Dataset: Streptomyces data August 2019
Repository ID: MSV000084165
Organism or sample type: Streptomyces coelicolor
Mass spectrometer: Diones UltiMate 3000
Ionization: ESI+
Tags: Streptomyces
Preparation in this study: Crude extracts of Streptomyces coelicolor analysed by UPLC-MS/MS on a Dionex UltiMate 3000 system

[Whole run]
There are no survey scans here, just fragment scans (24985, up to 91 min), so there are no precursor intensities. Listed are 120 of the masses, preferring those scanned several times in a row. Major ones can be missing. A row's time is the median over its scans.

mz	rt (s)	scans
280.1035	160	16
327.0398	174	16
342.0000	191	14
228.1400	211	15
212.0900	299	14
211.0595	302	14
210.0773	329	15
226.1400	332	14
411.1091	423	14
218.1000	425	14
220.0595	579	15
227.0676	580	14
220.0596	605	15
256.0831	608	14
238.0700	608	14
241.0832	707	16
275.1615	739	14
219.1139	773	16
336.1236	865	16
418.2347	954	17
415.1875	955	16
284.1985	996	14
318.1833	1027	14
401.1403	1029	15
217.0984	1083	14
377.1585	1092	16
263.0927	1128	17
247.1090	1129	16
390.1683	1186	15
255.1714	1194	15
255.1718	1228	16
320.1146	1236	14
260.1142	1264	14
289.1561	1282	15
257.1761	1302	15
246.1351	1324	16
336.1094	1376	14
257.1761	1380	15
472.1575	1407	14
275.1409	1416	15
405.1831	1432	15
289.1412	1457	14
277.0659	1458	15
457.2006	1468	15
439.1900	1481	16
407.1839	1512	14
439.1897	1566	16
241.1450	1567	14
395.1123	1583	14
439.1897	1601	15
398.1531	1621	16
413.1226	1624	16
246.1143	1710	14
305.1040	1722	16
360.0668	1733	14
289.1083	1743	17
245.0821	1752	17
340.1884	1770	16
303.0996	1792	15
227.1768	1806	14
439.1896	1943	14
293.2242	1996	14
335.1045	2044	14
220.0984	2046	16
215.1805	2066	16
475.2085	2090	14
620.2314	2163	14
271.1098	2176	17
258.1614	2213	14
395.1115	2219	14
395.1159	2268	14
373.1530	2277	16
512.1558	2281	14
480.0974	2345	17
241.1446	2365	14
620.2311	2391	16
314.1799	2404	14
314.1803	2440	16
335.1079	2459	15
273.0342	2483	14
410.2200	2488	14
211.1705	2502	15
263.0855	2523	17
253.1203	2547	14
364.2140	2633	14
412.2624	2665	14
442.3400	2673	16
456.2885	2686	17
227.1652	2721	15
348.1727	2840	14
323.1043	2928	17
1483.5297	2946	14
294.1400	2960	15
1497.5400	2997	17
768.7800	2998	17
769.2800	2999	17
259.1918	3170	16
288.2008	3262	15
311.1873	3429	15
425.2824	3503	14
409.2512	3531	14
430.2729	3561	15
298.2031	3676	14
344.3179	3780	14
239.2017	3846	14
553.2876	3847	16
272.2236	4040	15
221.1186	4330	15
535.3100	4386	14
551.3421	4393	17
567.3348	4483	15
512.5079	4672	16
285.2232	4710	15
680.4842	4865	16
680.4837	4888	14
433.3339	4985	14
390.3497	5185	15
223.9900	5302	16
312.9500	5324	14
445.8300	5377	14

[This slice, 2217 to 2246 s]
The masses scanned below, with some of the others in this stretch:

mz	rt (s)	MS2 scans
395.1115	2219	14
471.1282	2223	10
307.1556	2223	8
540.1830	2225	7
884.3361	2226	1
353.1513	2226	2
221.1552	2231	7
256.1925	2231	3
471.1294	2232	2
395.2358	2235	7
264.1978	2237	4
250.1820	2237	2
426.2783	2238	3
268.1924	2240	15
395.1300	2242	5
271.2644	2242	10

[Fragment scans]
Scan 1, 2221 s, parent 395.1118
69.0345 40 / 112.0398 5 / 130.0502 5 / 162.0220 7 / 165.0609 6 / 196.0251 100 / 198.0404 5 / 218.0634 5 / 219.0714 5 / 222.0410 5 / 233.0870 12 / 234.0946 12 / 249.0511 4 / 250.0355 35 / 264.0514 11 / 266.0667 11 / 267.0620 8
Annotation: Ion C18H23N2O4S2+, likely [M+H]+ of C18H22N2O4S2; structure open.
Peak assignments: 267.0620: C12H15N2OS2+; 266.0667: C13H16NOS2+; 264.0514: C13H14NOS2+; 250.0355: C12H12NOS2+; 234.0946: C13H16NOS+; 233.0870: C13H15NOS+•; 222.0410: C11H12NS2+; 218.0634: C12H12NOS+; 198.0404: C9H12NS2+; 196.0251: C9H10NS2+; 162.0220: C5H8NO3S+; 130.0502: C5H8NO3+; 112.0398: C5H6NO2+; 69.0345: C4H5O+

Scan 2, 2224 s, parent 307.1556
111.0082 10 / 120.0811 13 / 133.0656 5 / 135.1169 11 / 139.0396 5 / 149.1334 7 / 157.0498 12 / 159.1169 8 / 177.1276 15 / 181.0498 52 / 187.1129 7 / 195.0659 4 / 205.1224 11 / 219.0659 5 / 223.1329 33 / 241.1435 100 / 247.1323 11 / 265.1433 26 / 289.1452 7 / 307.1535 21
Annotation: Ion C17H23O5+; neutral C17H22O5, RDBE 7; structure open.
Peak assignments: 307.1535: precursor; 289.1452: C17H21O4+ loss of H2O; 265.1433: C15H21O4+ loss of C2H2O; 247.1323: C15H19O3+ loss of C2H4O2; 241.1435: C13H21O4+ loss of C4H2O; 223.1329: C13H19O3+ loss of C4H4O2; 219.0659: C12H11O4+ loss of C5H12O; 205.1224: C13H17O2+; 195.0659: C10H11O4+; 187.1129: C13H15O+; 181.0498: C9H9O4+; 177.1276: C12H17O+; 159.1169: C12H15+; 157.0498: C7H9O4+; 149.1334: C11H17+; 139.0396: C7H7O3+; 135.1169: C10H15+; 133.0656: C9H9O+; 111.0082: C5H3O3+

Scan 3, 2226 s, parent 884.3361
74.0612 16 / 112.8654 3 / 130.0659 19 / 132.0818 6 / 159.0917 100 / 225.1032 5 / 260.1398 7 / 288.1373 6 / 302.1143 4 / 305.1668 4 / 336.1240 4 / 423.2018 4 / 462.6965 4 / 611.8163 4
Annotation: Low-mass fragments fit 159.0917 C10H11N2+, 132.0818 C9H10N+, 130.0659 C9H8N+. Often a marker: 159.0917 (tryptophan immonium), 130.0659 (indole methylene); isomers are possible. Formula: undetermined. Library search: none.

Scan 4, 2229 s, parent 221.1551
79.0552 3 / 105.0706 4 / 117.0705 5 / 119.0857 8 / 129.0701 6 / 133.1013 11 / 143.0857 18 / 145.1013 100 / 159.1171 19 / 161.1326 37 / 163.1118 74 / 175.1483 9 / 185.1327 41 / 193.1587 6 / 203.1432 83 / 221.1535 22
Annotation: Ion formula C14H21O2+; adduct and structure open.
Peak assignments: 221.1535: precursor; 203.1432: C14H19O+ loss of H2O; 193.1587: C13H21O+ loss of CO; 185.1327: C14H17+ loss of 2 H2O; 175.1483: C13H19+ loss of CH2O2; 163.1118: C11H15O+ loss of C3H6O; 161.1326: C12H17+ loss of C2H4O2; 159.1171: C12H15+ loss of C2H6O2; 145.1013: C11H13+ loss of C3H8O2; 143.0857: C11H11+; 133.1013: C10H13+ loss of C4H8O2; 119.0857: C9H11+; 117.0705: C9H9+

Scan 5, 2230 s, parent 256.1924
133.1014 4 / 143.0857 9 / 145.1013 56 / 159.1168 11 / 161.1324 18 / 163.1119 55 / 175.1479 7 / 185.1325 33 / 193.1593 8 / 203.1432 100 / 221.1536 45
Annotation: Ion formula C14H26NO3+; adduct and structure open.
Peak assignments: 221.1536: C14H21O2+ loss of H2O + NH3; 203.1432: C14H19O+ loss of 2 H2O + NH3; 193.1593: C13H21O+ loss of CH5NO2; 185.1325: C14H17+; 175.1479: C13H19+; 163.1119: C11H15O+; 161.1324: C12H17+; 159.1168: C12H15+; 145.1013: C11H13+; 143.0857: C11H11+; 133.1014: C10H13+

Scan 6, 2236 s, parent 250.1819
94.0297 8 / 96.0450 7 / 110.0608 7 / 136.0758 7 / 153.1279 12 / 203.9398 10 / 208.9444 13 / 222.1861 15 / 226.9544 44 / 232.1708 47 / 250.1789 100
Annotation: Losses from the precursor: H2O to 232.1708, CO to 222.1861. Low-mass fragments fit 110.0608 C6H8NO+, 96.0450 C5H6NO+, 94.0297 C5H4NO+. Formula: undetermined. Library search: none.

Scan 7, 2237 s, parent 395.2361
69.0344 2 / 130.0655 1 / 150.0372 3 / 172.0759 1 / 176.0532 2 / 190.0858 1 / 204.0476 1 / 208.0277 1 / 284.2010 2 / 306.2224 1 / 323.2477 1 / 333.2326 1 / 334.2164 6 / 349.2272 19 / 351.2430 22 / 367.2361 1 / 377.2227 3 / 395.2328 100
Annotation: Tentative composition C24H31N2O3+.
Peak assignments: 395.2328: precursor; 377.2227: C24H29N2O2+ loss of H2O; 351.2430: C23H31N2O+ loss of CO2; 349.2272: C23H29N2O+ loss of CH2O2; 334.2164: C23H28NO+ loss of CH3NO2; 333.2326: C23H29N2+ loss of CH2O3; 323.2477: C22H31N2+ loss of C2O3; 284.2010: C19H26NO+; 172.0759: C11H10NO+; 69.0344: C4H5O+

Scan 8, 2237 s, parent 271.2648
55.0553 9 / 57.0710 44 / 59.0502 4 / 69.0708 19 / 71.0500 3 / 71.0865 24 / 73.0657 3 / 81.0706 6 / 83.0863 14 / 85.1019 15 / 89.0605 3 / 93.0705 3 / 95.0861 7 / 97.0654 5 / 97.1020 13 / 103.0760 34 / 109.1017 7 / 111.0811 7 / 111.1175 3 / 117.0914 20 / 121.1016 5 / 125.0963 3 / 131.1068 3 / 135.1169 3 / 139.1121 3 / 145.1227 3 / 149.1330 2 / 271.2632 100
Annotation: Ion C17H35O2+, likely [M+H]+ of C17H34O2; structure open. Class: Fatty Acyls.
Candidates for C17H34O2 [M+H]+, with the chance of each: Methyl hexadecanoate, CCCCCCCCCCCCCCCC(=O)OC, p=0.38; none of these, p=0.62
Peak assignments: 271.2632: precursor; 149.1330: C11H17+; 145.1227: C8H17O2+; 139.1121: C9H15O+; 135.1169: C10H15+; 131.1068: C7H15O2+; 125.0963: C8H13O+; 121.1016: C9H13+; 117.0914: C6H13O2+; 111.1175: C8H15+; 111.0811: C7H11O+; 109.1017: C8H13+; 103.0760: C5H11O2+; 97.1020: C7H13+; 97.0654: C6H9O+; 95.0861: C7H11+; 93.0705: C7H9+; 85.1019: C6H13+; 83.0863: C6H11+; 81.0706: C6H9+; 73.0657: C4H9O+; 71.0865: C5H11+; 71.0500: C4H7O+; 69.0708: C5H9+; 59.0502: C3H7O+; 57.0710: C4H9+; 55.0553: C4H7+

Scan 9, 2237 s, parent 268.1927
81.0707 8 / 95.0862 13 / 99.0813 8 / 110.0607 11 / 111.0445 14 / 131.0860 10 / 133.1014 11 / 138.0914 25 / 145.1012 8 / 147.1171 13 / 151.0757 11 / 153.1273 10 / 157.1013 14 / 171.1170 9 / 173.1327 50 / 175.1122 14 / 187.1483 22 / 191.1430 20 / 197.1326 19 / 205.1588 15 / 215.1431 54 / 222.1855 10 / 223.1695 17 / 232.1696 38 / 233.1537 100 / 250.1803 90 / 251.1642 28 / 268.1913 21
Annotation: Ion formula C15H26NO3+; adduct and structure open.
Peak assignments: 268.1913: precursor; 251.1642: C15H23O3+ loss of NH3; 250.1803: C15H24NO2+ loss of H2O; 233.1537: C15H21O2+ loss of H2O + NH3; 232.1696: C15H22NO+ loss of 2 H2O; 223.1695: C14H23O2+ loss of CH3NO; 222.1855: C14H24NO+ loss of CH2O2; 215.1431: C15H19O+ loss of 2 H2O + NH3; 205.1588: C14H21O+ loss of CH5NO2; 197.1326: C15H17+; 191.1430: C13H19O+ loss of C2H7NO2; 187.1483: C14H19+; 175.1122: C12H15O+; 173.1327: C13H17+; 171.1170: C13H15+; 157.1013: C12H13+; 153.1273: C10H17O+; 151.0757: C9H11O2+; 147.1171: C11H15+; 145.1012: C11H13+; 138.0914: C8H12NO+; 133.1014: C10H13+; 131.0860: C10H11+; 111.0445: C6H7O2+; 110.0607: C6H8NO+; 99.0813: C6H11O+; 95.0862: C7H11+; 81.0707: C6H9+

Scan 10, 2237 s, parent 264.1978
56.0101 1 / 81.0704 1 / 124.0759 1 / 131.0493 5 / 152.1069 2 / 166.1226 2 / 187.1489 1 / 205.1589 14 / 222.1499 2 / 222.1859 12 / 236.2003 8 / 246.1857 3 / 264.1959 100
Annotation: Ion formula C16H26NO2+; adduct and structure open.
Peak assignments: 264.1959: precursor; 246.1857: C16H24NO+ loss of H2O; 236.2003: C15H26NO+ loss of CO; 222.1859: C14H24NO+ loss of C2H2O; 222.1499: C13H20NO2+ loss of C3H6; 205.1589: C14H21O+ loss of C2H5NO; 187.1489: C14H19+ loss of C2H7NO2; 166.1226: C10H16NO+ loss of C6H10O; 152.1069: C9H14NO+; 131.0493: C9H7O+; 124.0759: C7H10NO+; 81.0704: C6H9+

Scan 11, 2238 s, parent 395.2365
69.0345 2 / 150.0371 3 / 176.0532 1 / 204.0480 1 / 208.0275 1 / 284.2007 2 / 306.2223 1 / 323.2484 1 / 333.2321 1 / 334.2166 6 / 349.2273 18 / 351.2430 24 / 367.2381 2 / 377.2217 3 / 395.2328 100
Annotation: Tentative composition C24H31N2O3+.
Peak assignments: 395.2328: precursor; 377.2217: C24H29N2O2+ loss of H2O; 367.2381: C23H31N2O2+ loss of CO; 351.2430: C23H31N2O+ loss of CO2; 349.2273: C23H29N2O+ loss of CH2O2; 334.2166: C23H28NO+ loss of CH3NO2; 333.2321: C23H29N2+ loss of CH2O3; 323.2484: C22H31N2+ loss of C2O3; 306.2223: C22H28N+ loss of C2H3NO3; 284.2007: C19H26NO+; 69.0345: C4H5O+

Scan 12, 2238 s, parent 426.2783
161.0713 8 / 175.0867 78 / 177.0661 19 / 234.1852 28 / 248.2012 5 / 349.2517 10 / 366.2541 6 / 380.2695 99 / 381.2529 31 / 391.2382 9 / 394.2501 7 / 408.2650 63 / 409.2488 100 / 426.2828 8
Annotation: Ion formula C25H36N3O3+; adduct and structure open.
Peak assignments: 409.2488: C25H33N2O3+ loss of NH3; 408.2650: C25H34N3O2+ loss of H2O; 394.2501: C24H32N3O2+ loss of CH4O; 391.2382: C25H31N2O2+ loss of H2O + NH3; 381.2529: C24H33N2O2+ loss of CH3NO; 380.2695: C24H34N3O+ loss of CH2O2; 366.2541: C23H32N3O+ loss of C2H4O2; 248.2012: C16H26NO+; 234.1852: C15H24NO+; 177.0661: C9H9N2O2+; 175.0867: C10H11N2O+; 161.0713: C9H9N2O+

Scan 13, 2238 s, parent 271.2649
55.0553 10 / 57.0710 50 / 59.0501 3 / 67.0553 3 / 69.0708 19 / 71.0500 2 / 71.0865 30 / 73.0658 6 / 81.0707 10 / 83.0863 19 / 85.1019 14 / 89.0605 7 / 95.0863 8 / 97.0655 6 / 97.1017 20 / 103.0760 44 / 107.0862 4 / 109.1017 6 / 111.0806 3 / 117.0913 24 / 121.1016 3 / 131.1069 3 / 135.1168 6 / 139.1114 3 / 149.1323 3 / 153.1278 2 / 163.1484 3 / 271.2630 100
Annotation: Ion C17H35O2+, likely [M+H]+ of C17H34O2; structure open. Class: Fatty Acyls.
Candidates for C17H34O2 [M+H]+, with the chance of each: Methyl hexadecanoate, CCCCCCCCCCCCCCCC(=O)OC, p=0.38; none of these, p=0.62
Peak assignments: 271.2630: precursor; 149.1323: C11H17+; 139.1114: C9H15O+; 135.1168: C10H15+; 131.1069: C7H15O2+; 121.1016: C9H13+; 117.0913: C6H13O2+; 111.0806: C7H11O+; 109.1017: C8H13+; 107.0862: C8H11+; 103.0760: C5H11O2+; 97.1017: C7H13+; 97.0655: C6H9O+; 95.0863: C7H11+; 85.1019: C6H13+; 83.0863: C6H11+; 81.0707: C6H9+; 73.0658: C4H9O+; 71.0865: C5H11+; 71.0500: C4H7O+; 69.0708: C5H9+; 67.0553: C5H7+; 59.0501: C3H7O+; 57.0710: C4H9+; 55.0553: C4H7+

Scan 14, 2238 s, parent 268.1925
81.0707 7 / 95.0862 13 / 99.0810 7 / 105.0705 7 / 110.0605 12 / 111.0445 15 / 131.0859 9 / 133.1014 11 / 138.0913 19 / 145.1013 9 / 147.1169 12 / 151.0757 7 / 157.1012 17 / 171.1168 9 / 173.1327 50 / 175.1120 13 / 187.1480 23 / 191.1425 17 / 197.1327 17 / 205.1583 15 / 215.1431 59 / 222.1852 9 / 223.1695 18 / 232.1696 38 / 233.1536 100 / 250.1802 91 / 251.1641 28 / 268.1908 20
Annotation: Ion formula C15H26NO3+; adduct and structure open.
Peak assignments: 268.1908: precursor; 251.1641: C15H23O3+ loss of NH3; 250.1802: C15H24NO2+ loss of H2O; 233.1536: C15H21O2+ loss of H2O + NH3; 232.1696: C15H22NO+ loss of 2 H2O; 223.1695: C14H23O2+ loss of CH3NO; 222.1852: C14H24NO+ loss of CH2O2; 215.1431: C15H19O+ loss of 2 H2O + NH3; 205.1583: C14H21O+ loss of CH5NO2; 197.1327: C15H17+; 191.1425: C13H19O+ loss of C2H7NO2; 187.1480: C14H19+; 175.1120: C12H15O+; 173.1327: C13H17+; 171.1168: C13H15+; 157.1012: C12H13+; 151.0757: C9H11O2+; 147.1169: C11H15+; 145.1013: C11H13+; 138.0913: C8H12NO+; 133.1014: C10H13+; 131.0859: C10H11+; 111.0445: C6H7O2+; 110.0605: C6H8NO+; 105.0705: C8H9+; 99.0810: C6H11O+; 95.0862: C7H11+; 81.0707: C6H9+

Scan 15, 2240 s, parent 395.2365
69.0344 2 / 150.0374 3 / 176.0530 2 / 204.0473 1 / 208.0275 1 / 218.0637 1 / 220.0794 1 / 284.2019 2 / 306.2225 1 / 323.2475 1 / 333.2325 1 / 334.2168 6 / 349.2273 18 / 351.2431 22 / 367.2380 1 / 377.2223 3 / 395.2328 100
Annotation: Ion formula C24H31N2O3+; adduct and structure open.
Peak assignments: 395.2328: precursor; 377.2223: C24H29N2O2+ loss of H2O; 367.2380: C23H31N2O2+ loss of CO; 351.2431: C23H31N2O+ loss of CO2; 349.2273: C23H29N2O+ loss of CH2O2; 334.2168: C23H28NO+ loss of CH3NO2; 333.2325: C23H29N2+ loss of CH2O3; 323.2475: C22H31N2+ loss of C2O3; 306.2225: C22H28N+ loss of C2H3NO3; 284.2019: C19H26NO+; 69.0344: C4H5O+

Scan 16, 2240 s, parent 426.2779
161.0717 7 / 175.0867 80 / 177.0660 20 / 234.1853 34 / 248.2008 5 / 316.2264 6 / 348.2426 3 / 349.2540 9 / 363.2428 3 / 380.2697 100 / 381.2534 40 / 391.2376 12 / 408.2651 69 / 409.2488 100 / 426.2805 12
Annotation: Ion formula C25H36N3O3+; adduct and structure open.
Peak assignments: 426.2805: precursor; 409.2488: C25H33N2O3+ loss of NH3; 408.2651: C25H34N3O2+ loss of H2O; 391.2376: C25H31N2O2+ loss of H2O + NH3; 381.2534: C24H33N2O2+ loss of CH3NO; 380.2697: C24H34N3O+ loss of CH2O2; 316.2264: C20H30NO2+; 248.2008: C16H26NO+; 234.1853: C15H24NO+; 177.0660: C9H9N2O2+; 175.0867: C10H11N2O+; 161.0717: C9H9N2O+

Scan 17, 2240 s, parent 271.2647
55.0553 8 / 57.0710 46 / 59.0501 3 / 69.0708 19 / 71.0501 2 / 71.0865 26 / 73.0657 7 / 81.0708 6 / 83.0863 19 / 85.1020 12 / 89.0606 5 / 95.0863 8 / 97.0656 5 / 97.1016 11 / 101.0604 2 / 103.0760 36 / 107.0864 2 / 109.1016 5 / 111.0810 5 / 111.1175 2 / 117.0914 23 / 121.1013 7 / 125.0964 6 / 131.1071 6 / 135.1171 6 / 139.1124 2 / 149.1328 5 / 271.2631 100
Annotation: Ion C17H35O2+, likely [M+H]+ of C17H34O2; structure open. Class: Fatty Acyls.
Candidates for C17H34O2 [M+H]+, with the chance of each: Methyl hexadecanoate, CCCCCCCCCCCCCCCC(=O)OC, p=0.38; none of these, p=0.62
Peak assignments: 271.2631: precursor; 149.1328: C11H17+; 139.1124: C9H15O+; 135.1171: C10H15+; 131.1071: C7H15O2+; 125.0964: C8H13O+; 121.1013: C9H13+; 117.0914: C6H13O2+; 111.1175: C8H15+; 111.0810: C7H11O+; 109.1016: C8H13+; 107.0864: C8H11+; 103.0760: C5H11O2+; 101.0604: C5H9O2+; 97.1016: C7H13+; 97.0656: C6H9O+; 95.0863: C7H11+; 85.1020: C6H13+; 83.0863: C6H11+; 81.0708: C6H9+; 73.0657: C4H9O+; 71.0865: C5H11+; 71.0501: C4H7O+; 69.0708: C5H9+; 59.0501: C3H7O+; 57.0710: C4H9+; 55.0553: C4H7+

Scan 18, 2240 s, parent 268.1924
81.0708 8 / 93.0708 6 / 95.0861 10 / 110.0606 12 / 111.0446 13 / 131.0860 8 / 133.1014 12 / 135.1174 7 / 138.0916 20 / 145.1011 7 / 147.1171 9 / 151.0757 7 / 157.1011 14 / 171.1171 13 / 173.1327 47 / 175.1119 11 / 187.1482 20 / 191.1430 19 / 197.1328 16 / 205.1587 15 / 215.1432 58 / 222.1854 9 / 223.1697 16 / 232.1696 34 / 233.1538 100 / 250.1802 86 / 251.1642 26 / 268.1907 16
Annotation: Ion formula C15H26NO3+; adduct and structure open.
Peak assignments: 268.1907: precursor; 251.1642: C15H23O3+ loss of NH3; 250.1802: C15H24NO2+ loss of H2O; 233.1538: C15H21O2+ loss of H2O + NH3; 232.1696: C15H22NO+ loss of 2 H2O; 223.1697: C14H23O2+ loss of CH3NO; 222.1854: C14H24NO+ loss of CH2O2; 215.1432: C15H19O+ loss of 2 H2O + NH3; 205.1587: C14H21O+ loss of CH5NO2; 197.1328: C15H17+; 191.1430: C13H19O+ loss of C2H7NO2; 187.1482: C14H19+; 175.1119: C12H15O+; 173.1327: C13H17+; 171.1171: C13H15+; 157.1011: C12H13+; 151.0757: C9H11O2+; 147.1171: C11H15+; 145.1011: C11H13+; 138.0916: C8H12NO+; 135.1174: C10H15+; 133.1014: C10H13+; 131.0860: C10H11+; 111.0446: C6H7O2+; 110.0606: C6H8NO+; 95.0861: C7H11+; 93.0708: C7H9+; 81.0708: C6H9+

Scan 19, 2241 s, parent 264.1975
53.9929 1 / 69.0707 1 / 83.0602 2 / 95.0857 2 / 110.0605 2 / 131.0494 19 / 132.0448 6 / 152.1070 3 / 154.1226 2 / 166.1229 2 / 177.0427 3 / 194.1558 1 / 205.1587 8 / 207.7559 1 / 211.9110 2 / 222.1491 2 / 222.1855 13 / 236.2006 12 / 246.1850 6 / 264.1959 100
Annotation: Ion formula C16H26NO2+; adduct and structure open.
Peak assignments: 264.1959: precursor; 246.1850: C16H24NO+ loss of H2O; 236.2006: C15H26NO+ loss of CO; 222.1855: C14H24NO+ loss of C2H2O; 222.1491: C13H20NO2+ loss of C3H6; 205.1587: C14H21O+ loss of C2H5NO; 166.1229: C10H16NO+ loss of C6H10O; 154.1226: C9H16NO+; 152.1070: C9H14NO+; 132.0448: C8H6NO+; 131.0494: C9H7O+; 110.0605: C6H8NO+; 95.0857: C7H11+; 69.0707: C5H9+

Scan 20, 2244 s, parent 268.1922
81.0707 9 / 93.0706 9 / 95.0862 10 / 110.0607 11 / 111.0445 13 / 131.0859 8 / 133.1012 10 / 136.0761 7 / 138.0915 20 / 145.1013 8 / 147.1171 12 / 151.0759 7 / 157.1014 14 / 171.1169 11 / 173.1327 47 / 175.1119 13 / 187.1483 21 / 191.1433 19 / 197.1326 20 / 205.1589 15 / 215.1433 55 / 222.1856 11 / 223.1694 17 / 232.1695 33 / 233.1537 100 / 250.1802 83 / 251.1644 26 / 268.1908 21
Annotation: Ion C15H26NO3+, likely [M+H]+ of C15H25NO3; structure open.
Peak assignments: 268.1908: precursor; 251.1644: C15H23O3+ loss of NH3; 250.1802: C15H24NO2+ loss of H2O; 233.1537: C15H21O2+ loss of H2O + NH3; 232.1695: C15H22NO+ loss of 2 H2O; 223.1694: C14H23O2+ loss of CH3NO; 222.1856: C14H24NO+ loss of CH2O2; 215.1433: C15H19O+ loss of 2 H2O + NH3; 205.1589: C14H21O+ loss of CH5NO2; 197.1326: C15H17+; 191.1433: C13H19O+ loss of C2H7NO2; 187.1483: C14H19+; 175.1119: C12H15O+; 173.1327: C13H17+; 171.1169: C13H15+; 157.1014: C12H13+; 151.0759: C9H11O2+; 147.1171: C11H15+; 145.1013: C11H13+; 138.0915: C8H12NO+; 136.0761: C8H10NO+; 133.1012: C10H13+; 131.0859: C10H11+; 111.0445: C6H7O2+; 110.0607: C6H8NO+; 95.0862: C7H11+; 93.0706: C7H9+; 81.0707: C6H9+

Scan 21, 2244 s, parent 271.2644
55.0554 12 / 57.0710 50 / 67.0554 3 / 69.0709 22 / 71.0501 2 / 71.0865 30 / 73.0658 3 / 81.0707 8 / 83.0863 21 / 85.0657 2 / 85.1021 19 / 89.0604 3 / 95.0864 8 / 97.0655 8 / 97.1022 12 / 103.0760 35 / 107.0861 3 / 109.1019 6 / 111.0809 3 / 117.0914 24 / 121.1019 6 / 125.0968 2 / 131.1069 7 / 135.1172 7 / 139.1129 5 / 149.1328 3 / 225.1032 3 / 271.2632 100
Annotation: Ion C17H35O2+, likely [M+H]+ of C17H34O2; structure open. Class: Fatty Acyls.
Candidates for C17H34O2 [M+H]+, with the chance of each: Methyl hexadecanoate, CCCCCCCCCCCCCCCC(=O)OC, p=0.38; none of these, p=0.62
Peak assignments: 271.2632: precursor; 149.1328: C11H17+; 139.1129: C9H15O+; 135.1172: C10H15+; 131.1069: C7H15O2+; 125.0968: C8H13O+; 121.1019: C9H13+; 117.0914: C6H13O2+; 111.0809: C7H11O+; 109.1019: C8H13+; 107.0861: C8H11+; 103.0760: C5H11O2+; 97.1022: C7H13+; 97.0655: C6H9O+; 95.0864: C7H11+; 85.1021: C6H13+; 85.0657: C5H9O+; 83.0863: C6H11+; 81.0707: C6H9+; 73.0658: C4H9O+; 71.0865: C5H11+; 71.0501: C4H7O+; 69.0709: C5H9+; 67.0554: C5H7+; 57.0710: C4H9+

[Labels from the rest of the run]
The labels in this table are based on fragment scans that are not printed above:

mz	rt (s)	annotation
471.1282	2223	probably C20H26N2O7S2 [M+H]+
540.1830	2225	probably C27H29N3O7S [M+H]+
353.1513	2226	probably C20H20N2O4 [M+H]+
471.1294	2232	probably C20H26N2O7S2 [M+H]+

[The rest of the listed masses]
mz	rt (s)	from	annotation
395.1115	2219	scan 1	probably C18H22N2O4S2 [M+H]+
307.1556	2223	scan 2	C17H23O5+
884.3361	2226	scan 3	unknown
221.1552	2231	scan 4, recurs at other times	C14H21O2+ (perhaps background, or a peak's tail)
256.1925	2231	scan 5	C14H26NO3+
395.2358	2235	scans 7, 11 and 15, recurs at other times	tentatively C24H31N2O3+ (perhaps background, or a peak's tail)
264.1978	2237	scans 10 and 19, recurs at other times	C16H26NO2+ (perhaps background, or a peak's tail)
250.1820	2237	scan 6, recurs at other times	unknown (perhaps background, or a peak's tail)
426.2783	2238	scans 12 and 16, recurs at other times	C25H36N3O3+ (perhaps background, or a peak's tail)
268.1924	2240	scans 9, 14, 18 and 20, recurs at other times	probably C15H25NO3 [M+H]+ (perhaps background, or a peak's tail)
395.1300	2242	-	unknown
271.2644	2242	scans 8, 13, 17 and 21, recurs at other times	probably C17H34O2 [M+H]+ (perhaps background, or a peak's tail)